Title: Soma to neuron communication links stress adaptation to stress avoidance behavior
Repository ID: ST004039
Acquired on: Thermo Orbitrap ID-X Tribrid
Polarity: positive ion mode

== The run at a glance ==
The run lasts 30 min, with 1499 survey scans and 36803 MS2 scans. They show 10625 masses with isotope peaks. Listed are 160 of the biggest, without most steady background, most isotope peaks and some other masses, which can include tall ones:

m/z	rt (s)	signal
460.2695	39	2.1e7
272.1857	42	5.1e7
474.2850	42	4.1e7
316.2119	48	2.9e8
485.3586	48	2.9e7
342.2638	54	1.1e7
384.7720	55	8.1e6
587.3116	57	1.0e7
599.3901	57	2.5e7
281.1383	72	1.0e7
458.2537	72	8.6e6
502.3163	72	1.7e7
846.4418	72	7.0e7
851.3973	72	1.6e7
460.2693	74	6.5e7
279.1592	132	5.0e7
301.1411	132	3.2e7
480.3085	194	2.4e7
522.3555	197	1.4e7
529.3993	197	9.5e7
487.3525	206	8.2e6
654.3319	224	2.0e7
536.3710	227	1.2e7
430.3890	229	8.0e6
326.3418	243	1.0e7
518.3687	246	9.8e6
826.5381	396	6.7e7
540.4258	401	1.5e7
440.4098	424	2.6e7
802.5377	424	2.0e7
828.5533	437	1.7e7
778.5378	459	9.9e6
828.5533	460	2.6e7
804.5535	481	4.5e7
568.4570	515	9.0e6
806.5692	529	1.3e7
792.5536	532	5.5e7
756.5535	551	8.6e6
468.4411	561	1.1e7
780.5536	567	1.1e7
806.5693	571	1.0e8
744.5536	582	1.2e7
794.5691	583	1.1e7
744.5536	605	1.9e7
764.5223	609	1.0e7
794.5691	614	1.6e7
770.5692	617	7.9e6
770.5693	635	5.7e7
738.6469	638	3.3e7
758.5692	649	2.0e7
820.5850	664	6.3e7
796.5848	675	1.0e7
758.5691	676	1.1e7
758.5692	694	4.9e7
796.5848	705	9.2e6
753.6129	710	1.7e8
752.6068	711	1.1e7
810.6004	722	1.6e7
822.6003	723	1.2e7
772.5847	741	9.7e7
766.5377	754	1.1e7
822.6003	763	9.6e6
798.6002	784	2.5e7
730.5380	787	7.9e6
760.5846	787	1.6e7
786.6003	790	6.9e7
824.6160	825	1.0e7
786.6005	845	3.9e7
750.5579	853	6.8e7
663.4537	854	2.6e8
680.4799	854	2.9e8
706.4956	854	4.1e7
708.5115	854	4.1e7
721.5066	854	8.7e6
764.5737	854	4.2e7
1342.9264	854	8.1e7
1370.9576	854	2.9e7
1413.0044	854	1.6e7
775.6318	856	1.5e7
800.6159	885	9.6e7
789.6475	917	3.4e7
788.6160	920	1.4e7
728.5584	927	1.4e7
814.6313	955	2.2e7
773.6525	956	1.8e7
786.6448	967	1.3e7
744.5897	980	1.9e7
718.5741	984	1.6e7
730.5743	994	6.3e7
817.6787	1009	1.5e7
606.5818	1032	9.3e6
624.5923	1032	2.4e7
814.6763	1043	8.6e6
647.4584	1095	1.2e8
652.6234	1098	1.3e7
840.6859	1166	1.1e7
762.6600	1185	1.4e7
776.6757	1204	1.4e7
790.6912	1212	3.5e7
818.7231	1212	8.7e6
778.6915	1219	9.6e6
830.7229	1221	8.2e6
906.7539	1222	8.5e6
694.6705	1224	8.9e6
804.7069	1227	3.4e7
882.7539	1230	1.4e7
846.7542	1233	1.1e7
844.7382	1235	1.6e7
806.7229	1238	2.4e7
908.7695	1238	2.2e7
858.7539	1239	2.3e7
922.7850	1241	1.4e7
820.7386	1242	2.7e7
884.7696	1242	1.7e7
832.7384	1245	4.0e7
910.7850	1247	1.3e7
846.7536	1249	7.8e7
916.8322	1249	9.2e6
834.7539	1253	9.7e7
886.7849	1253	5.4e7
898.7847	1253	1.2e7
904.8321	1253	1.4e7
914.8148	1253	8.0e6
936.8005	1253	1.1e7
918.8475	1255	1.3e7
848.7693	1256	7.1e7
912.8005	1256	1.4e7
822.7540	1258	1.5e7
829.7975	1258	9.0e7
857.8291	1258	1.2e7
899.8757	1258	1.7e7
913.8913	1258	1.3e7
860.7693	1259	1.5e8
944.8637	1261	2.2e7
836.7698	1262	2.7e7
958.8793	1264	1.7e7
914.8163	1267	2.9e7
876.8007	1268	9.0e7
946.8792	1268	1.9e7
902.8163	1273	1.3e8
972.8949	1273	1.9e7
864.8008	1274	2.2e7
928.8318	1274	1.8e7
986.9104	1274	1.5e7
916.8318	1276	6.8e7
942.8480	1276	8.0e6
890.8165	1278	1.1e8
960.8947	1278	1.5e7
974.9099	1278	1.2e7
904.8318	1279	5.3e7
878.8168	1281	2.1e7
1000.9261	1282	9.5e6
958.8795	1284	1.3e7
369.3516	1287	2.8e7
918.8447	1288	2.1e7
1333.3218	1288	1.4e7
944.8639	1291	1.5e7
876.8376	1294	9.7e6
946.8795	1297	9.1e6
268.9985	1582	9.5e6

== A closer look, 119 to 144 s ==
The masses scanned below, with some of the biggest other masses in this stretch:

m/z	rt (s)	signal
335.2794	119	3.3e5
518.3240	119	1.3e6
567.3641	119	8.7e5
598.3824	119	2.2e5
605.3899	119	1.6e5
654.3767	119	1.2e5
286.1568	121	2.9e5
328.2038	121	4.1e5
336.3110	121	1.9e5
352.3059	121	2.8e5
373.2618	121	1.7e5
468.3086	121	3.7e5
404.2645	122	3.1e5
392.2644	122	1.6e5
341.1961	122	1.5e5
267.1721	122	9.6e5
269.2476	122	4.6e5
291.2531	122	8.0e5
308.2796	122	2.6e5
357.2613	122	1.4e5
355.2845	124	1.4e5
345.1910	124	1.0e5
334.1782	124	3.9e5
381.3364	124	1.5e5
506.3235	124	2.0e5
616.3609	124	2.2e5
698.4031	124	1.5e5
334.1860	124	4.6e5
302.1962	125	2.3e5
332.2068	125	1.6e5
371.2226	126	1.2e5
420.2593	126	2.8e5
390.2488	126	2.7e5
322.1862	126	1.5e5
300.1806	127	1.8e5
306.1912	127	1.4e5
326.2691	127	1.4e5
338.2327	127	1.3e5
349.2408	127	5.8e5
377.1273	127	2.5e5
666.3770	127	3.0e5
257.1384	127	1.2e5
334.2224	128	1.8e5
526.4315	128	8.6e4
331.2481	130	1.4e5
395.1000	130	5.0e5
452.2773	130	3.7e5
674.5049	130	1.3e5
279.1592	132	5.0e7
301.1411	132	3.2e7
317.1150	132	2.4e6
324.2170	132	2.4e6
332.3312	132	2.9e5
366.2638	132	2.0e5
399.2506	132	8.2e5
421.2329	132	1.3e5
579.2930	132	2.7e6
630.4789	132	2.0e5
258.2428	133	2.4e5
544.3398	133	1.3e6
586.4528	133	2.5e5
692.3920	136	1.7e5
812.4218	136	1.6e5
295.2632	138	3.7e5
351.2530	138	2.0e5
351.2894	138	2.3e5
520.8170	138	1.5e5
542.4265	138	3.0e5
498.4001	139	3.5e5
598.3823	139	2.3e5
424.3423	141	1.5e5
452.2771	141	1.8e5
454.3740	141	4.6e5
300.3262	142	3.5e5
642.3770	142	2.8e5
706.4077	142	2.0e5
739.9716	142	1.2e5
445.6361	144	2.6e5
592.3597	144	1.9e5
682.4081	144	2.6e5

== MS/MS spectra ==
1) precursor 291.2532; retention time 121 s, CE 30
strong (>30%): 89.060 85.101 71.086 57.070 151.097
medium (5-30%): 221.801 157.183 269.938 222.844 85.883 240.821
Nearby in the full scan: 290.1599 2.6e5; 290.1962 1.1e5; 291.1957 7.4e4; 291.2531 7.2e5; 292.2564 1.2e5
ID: [M+H]+ of C16H34O4; probably 2-[2-(2-decoxyethoxy)ethoxy]ethanol, CCCCCCCCCCOCCOCCOCCO or a near isomer. Likely class: Organooxygen compounds.
Peak assignments: 151.097 C6H15O4+; 85.101 C6H13+; 71.086 C5H11+; 57.070 C4H9+

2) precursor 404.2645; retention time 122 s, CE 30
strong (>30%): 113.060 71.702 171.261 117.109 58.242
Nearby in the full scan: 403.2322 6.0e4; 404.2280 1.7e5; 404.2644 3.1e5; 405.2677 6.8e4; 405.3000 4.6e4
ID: Best ion formula, uncertain: C20H38NO7+. This scan alone may not settle the call. Some main peaks are unassigned, so the spectrum may be mixed.

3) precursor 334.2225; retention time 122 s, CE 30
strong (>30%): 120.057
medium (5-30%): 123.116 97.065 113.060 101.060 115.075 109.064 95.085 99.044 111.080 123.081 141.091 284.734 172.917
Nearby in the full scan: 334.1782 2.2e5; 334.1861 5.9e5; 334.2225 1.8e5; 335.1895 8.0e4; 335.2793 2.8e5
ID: C16H32NO6+; most likely C16H28O6 as [M+NH4]+. No structure assigned. The spectrum may be mixed.
Peak assignments: 141.091 C8H13O2+; 123.116 C9H15+; 123.081 C8H11O+; 120.057 C8H8O+•; 115.075 C6H11O2+; 113.060 C6H9O2+; 111.080 C7H11O+; 109.064 C7H9O+; 101.060 C5H9O2+; 99.044 C5H7O2+; 97.065 C6H9O+; 95.085 C7H11+

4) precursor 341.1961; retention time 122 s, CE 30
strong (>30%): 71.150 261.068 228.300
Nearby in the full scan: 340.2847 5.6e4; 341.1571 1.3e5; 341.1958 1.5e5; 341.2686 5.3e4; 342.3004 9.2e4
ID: Best ion formula, uncertain: C18H29O6+. This scan alone may not settle the call. Some main peaks are unassigned, so the spectrum may be mixed. The spectrum may be mixed.

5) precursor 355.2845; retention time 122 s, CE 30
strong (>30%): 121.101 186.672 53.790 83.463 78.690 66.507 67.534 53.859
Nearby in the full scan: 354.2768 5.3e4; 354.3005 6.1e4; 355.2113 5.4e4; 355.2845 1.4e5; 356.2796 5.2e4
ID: The ion is C21H39O4+. This ion alone may not settle the call. Some main peaks are unassigned, so the spectrum may be mixed. The spectrum may be mixed.

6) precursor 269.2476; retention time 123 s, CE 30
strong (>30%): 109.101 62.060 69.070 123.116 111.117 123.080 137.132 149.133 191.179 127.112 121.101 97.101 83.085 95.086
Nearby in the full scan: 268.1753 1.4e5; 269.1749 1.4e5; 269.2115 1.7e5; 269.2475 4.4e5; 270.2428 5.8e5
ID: C17H33O2+; most likely C17H32O2 as [M+H]+. No structure assigned.
Peak assignments: 191.179 C14H23+; 137.132 C10H17+; 127.112 C8H15O+; 123.116 C9H15+; 123.080 C8H11O+; 121.101 C9H13+; 111.117 C8H15+; 109.101 C8H13+; 97.101 C7H13+; 95.086 C7H11+; 83.085 C6H11+; 69.070 C5H9+

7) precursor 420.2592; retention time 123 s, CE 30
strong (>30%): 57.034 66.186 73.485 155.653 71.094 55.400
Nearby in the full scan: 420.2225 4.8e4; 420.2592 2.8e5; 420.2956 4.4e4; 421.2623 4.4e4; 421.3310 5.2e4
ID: Best ion formula, uncertain: C20H38NO8+. This scan alone may not settle the call. Some main peaks are unassigned, so the spectrum may be mixed.

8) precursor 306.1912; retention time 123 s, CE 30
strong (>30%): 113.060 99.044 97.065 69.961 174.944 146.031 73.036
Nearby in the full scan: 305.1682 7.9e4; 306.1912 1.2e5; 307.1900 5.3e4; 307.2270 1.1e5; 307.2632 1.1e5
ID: Best ion formula, uncertain: C14H28NO6+. This scan alone may not settle the call.
Peak assignments: 113.060 C6H9O2+; 99.044 C5H7O2+; 97.065 C6H9O+

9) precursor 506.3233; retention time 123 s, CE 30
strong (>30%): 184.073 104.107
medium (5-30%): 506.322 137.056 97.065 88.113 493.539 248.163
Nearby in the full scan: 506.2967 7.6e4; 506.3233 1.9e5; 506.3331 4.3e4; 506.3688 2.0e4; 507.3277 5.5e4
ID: LPC 17:2, C25H48NO7P, [M+H]+; lysophosphatidylcholine by its class-specific fragments.
Peak assignments: 506.322 C25H49NO7P+ (precursor); 248.163 C15H22NO2+; 184.073 C5H15NO4P+; 104.107 C5H14NO+; 97.065 C6H9O+; 88.113 C5H14N+

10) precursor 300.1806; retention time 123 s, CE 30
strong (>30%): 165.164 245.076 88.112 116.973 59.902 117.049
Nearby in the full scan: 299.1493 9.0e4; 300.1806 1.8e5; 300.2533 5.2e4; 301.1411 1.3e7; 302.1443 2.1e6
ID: Best ion formula, uncertain: C15H26NO5+. Some main peaks are unassigned, so the spectrum may be mixed.

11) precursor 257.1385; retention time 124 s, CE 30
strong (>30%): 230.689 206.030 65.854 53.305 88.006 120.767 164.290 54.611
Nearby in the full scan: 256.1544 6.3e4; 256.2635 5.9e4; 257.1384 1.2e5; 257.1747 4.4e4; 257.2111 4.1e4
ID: Best ion formula, uncertain: C13H21O5+. This ion alone may not settle the call. Some main peaks are unassigned, so the spectrum may be mixed. The spectrum may be mixed.

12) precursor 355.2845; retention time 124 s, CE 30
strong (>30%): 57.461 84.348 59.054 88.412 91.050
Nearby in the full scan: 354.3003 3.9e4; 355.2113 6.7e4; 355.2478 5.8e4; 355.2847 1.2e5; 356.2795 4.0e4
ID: The ion is C21H39O4+. This scan alone may not settle the call. Some main peaks are unassigned, so the spectrum may be mixed. The spectrum may be mixed.

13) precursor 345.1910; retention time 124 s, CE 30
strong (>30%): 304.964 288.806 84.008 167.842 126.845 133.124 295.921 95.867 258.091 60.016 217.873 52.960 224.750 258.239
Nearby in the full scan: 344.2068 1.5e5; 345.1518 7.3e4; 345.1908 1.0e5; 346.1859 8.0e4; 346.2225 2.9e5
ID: Best ion formula, uncertain: C17H29O7+. This ion alone may not settle the call. Some main peaks are unassigned, so the spectrum may be mixed. The spectrum may be mixed.

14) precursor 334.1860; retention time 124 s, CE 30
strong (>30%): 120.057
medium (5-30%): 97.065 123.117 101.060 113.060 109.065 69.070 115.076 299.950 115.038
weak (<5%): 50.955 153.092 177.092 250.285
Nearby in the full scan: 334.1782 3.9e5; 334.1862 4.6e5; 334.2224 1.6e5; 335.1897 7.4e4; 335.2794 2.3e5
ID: Best ion formula, uncertain: C15H28NO7+. This scan alone may not settle the call. The spectrum may be mixed.
Peak assignments: 123.117 C9H15+; 120.057 C8H8O+•; 115.076 C6H11O2+; 115.038 C5H7O3+; 113.060 C6H9O2+; 109.065 C7H9O+; 101.060 C5H9O2+; 97.065 C6H9O+; 69.070 C5H9+

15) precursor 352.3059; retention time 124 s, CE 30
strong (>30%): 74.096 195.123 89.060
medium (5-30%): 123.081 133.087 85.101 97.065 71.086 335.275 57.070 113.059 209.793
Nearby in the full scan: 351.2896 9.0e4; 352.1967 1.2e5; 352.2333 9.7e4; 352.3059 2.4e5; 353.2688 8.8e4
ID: The ion is C18H42NO5+. Likely class: Organooxygen compounds.
Peak assignments: 195.123 C8H19O5+; 123.081 C8H11O+; 113.059 C6H9O2+; 97.065 C6H9O+; 85.101 C6H13+; 71.086 C5H11+; 57.070 C4H9+

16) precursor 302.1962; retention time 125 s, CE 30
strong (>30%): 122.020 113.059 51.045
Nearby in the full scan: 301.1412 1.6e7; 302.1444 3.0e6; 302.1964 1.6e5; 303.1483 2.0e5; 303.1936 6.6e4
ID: Best ion formula, uncertain: C15H28NO5+. This scan alone may not settle the call. The spectrum may be mixed.

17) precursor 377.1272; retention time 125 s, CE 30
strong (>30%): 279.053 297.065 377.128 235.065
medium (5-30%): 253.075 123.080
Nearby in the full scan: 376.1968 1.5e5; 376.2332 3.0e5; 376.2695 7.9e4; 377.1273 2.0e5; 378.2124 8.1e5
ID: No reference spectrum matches. Tentative formulas, best first: C16H27O6P2+ 0.28. Low-mass fragments fit 123.080 C8H11O+.

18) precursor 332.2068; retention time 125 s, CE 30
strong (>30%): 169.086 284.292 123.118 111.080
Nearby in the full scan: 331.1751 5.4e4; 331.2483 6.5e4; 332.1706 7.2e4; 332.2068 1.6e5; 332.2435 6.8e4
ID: Best ion formula, uncertain: C16H30NO6+. This scan alone may not settle the call.
Peak assignments: 169.086 C9H13O3+; 111.080 C7H11O+

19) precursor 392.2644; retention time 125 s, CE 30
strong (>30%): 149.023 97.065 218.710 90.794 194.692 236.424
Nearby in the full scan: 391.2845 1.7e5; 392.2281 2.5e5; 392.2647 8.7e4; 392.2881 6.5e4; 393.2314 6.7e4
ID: Best ion formula, uncertain: C19H38NO7+. This scan alone may not settle the call. Some main peaks are unassigned, so the spectrum may be mixed. The spectrum may be mixed.

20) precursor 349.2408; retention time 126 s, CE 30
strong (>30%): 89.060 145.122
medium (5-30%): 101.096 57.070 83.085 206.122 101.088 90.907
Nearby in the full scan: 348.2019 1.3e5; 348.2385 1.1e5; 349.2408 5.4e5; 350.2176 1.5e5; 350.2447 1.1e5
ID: Best ion formula, uncertain: C17H34NO6+. What was isolated is the M+1 isotope of that ion.

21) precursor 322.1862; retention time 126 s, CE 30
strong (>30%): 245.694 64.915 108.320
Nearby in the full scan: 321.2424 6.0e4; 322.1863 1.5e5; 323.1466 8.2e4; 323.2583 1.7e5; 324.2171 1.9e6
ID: Best ion formula, uncertain: C14H28NO7+. This scan alone may not settle the call. Some main peaks are unassigned, so the spectrum may be mixed.

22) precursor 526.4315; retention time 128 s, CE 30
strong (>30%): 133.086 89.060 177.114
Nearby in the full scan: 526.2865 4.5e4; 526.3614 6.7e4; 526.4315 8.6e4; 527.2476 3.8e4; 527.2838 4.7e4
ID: The ion is C27H60NO8+. Likely class: Organooxygen compounds.

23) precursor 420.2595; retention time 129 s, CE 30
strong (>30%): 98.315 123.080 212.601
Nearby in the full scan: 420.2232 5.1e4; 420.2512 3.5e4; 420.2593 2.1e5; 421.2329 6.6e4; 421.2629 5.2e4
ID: Best ion formula, uncertain: C20H38NO8+. This scan alone may not settle the call. Some main peaks are unassigned, so the spectrum may be mixed.

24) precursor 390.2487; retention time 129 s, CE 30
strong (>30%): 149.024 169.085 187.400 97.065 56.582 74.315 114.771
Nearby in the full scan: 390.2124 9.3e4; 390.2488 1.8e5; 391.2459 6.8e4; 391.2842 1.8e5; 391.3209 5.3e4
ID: Best ion formula, uncertain: C19H36NO7+.
Peak assignments: 169.085 C9H13O3+; 149.024 C8H5O3+; 97.065 C6H9O+

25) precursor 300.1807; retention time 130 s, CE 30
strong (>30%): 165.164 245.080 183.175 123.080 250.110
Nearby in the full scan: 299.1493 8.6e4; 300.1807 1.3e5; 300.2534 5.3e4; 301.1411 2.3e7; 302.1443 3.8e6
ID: Best ion formula, uncertain: C15H26NO5+. This scan alone may not settle the call.
Peak assignments: 165.164 C12H21+; 123.080 C8H11O+

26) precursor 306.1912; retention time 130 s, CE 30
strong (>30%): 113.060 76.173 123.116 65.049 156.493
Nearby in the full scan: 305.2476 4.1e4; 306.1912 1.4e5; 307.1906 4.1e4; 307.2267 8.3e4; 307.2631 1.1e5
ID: Best ion formula, uncertain: C14H28NO6+. This scan alone may not settle the call. Some main peaks are unassigned, so the spectrum may be mixed.

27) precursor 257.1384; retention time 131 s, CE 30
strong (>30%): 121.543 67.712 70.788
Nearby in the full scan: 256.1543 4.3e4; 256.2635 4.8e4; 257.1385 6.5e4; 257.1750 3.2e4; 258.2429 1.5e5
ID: Best ion formula, uncertain: C13H21O5+. This ion alone may not settle the call. Some main peaks are unassigned, so the spectrum may be mixed.

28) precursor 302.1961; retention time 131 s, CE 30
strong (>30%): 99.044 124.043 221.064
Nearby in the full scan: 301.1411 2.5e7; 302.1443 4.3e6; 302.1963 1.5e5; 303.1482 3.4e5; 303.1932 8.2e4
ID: Best ion formula, uncertain: C15H28NO5+. The spectrum may be mixed.

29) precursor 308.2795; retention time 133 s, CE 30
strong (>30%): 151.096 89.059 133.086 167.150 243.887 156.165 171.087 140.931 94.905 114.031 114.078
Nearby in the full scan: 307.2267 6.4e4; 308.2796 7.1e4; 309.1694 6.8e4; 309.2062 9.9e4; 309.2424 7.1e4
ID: Best ion formula, uncertain: C16H38NO4+. This ion alone may not settle the call.

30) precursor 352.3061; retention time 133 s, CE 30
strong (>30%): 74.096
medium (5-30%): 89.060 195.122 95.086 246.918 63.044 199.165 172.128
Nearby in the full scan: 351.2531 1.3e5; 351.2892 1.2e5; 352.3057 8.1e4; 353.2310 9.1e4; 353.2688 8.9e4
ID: The ion is C18H42NO5+. Likely class: Organooxygen compounds. This scan alone may not settle the call. The spectrum may be mixed.
Peak assignments: 195.122 C8H19O5+; 95.086 C7H11+; 63.044 C2H7O2+

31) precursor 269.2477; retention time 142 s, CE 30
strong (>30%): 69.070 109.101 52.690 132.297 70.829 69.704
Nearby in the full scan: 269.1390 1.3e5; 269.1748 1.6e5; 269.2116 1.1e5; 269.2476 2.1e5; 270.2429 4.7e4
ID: The ion is C17H33O2+. This scan alone may not settle the call. The spectrum may be mixed.

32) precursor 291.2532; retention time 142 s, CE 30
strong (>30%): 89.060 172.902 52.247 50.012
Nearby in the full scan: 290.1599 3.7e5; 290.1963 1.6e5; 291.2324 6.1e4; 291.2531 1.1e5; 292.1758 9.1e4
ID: The ion is C16H35O4+. This scan alone may not settle the call. Some main peaks are unassigned, so the spectrum may be mixed. The spectrum may be mixed.

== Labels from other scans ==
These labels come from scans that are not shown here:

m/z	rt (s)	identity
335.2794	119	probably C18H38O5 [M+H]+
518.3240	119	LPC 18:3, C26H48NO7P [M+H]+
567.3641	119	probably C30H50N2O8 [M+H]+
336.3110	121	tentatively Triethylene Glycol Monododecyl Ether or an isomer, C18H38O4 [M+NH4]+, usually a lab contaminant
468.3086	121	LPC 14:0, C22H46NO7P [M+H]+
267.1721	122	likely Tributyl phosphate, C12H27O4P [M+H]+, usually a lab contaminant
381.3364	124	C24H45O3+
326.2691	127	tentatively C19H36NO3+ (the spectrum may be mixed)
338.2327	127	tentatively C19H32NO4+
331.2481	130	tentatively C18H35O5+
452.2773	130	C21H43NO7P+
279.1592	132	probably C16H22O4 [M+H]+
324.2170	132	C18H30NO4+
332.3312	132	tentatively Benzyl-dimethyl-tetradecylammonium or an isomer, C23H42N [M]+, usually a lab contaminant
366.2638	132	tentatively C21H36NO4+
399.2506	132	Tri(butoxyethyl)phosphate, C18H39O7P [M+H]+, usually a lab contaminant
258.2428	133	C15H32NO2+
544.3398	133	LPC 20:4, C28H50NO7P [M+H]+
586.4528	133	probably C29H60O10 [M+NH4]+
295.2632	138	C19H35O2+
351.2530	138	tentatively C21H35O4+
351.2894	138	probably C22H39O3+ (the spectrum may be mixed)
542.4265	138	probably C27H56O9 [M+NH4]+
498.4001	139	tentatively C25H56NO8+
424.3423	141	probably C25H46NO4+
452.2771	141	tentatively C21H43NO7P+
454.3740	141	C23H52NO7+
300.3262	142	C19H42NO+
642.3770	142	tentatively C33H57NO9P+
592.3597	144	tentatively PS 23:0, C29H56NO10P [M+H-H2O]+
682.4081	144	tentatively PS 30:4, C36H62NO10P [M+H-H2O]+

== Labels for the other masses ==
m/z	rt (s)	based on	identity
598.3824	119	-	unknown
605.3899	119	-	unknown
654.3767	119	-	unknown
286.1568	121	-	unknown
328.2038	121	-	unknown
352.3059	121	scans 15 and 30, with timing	probably [M+NH4]+ of the molecule that gives 335.2794 (C18H38O5)
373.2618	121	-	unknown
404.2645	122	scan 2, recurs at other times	tentatively C20H38NO7+ (the spectrum may be mixed) (perhaps background, or a peak's tail)
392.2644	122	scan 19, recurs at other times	tentatively C19H38NO7+ (the spectrum may be mixed) (perhaps background, or a peak's tail)
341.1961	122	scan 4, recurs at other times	tentatively C18H29O6+ (the spectrum may be mixed) (perhaps background, or a peak's tail)
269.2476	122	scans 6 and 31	probably C17H32O2 [M+H]+
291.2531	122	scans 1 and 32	likely 2-[2-(2-decoxyethoxy)ethoxy]ethanol or an isomer, C16H34O4 [M+H]+, usually a lab contaminant
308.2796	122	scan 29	tentatively C16H38NO4+
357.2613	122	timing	probably [M+Na]+ of the molecule that gives 335.2794 (C18H38O5)
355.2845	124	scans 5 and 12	probably C21H39O4+ (the spectrum may be mixed)
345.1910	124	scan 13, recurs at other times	tentatively C17H29O7+ (the spectrum may be mixed) (perhaps background, or a peak's tail)
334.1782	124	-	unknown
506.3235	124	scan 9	LPC 17:2, C25H48NO7P [M+H]+
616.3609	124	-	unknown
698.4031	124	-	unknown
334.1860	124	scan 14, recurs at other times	tentatively C15H28NO7+ (the spectrum may be mixed) (perhaps background, or a peak's tail)
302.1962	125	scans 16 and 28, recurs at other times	tentatively C15H28NO5+ (the spectrum may be mixed) (perhaps background, or a peak's tail)
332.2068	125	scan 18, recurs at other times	tentatively C16H30NO6+ (perhaps background, or a peak's tail)
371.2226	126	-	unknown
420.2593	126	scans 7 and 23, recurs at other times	tentatively C20H38NO8+ (the spectrum may be mixed) (perhaps background, or a peak's tail)
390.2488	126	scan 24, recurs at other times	tentatively C19H36NO7+ (perhaps background, or a peak's tail)
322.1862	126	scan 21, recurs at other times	tentatively C14H28NO7+ (the spectrum may be mixed) (perhaps background, or a peak's tail)
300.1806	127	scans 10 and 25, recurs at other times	tentatively C15H26NO5+ (the spectrum may be mixed) (perhaps background, or a peak's tail)
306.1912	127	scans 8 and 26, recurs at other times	tentatively C14H28NO6+ (perhaps background, or a peak's tail)
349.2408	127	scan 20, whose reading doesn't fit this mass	unknown
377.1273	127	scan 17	unknown
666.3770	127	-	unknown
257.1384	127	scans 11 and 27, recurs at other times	tentatively C13H21O5+ (the spectrum may be mixed) (perhaps background, or a peak's tail)
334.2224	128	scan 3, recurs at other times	probably C16H28O6 [M+NH4]+ (the spectrum may be mixed) (perhaps background, or a peak's tail)
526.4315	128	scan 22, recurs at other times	C27H60NO8+ (perhaps background, or a peak's tail)
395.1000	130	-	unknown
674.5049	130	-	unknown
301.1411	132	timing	probably [M+Na]+ of the molecule that gives 279.1592 (C16H22O4)
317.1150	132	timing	probably [M+K]+ of the molecule that gives 279.1592 (C16H22O4)
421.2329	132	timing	probably [M+Na]+ of the molecule that gives 399.2506 (Tri(butoxyethyl)phosphate), usually a lab contaminant
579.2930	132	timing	probably [2M+Na]+ of the molecule that gives 279.1592 (C16H22O4)
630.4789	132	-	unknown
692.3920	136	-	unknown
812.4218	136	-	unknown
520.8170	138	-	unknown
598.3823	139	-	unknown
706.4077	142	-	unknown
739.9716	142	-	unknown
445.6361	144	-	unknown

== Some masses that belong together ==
- At 119 s, 3 masses probably come from one molecule, C18H38O5: 335.2794 [M+H]+, 357.2613 [M+Na]+ and 352.3059 [M+NH4]+.
- At 132 s, 2 masses probably come from one molecule, Tri(butoxyethyl)phosphate (C18H39O7P), usually a lab contaminant: 399.2506 [M+H]+ and 421.2329 [M+Na]+.
- At 132 s, 4 masses probably come from one molecule, C16H22O4: 279.1592 [M+H]+, 301.1411 [M+Na]+, 317.1150 [M+K]+ and 579.2930 [2M+Na]+.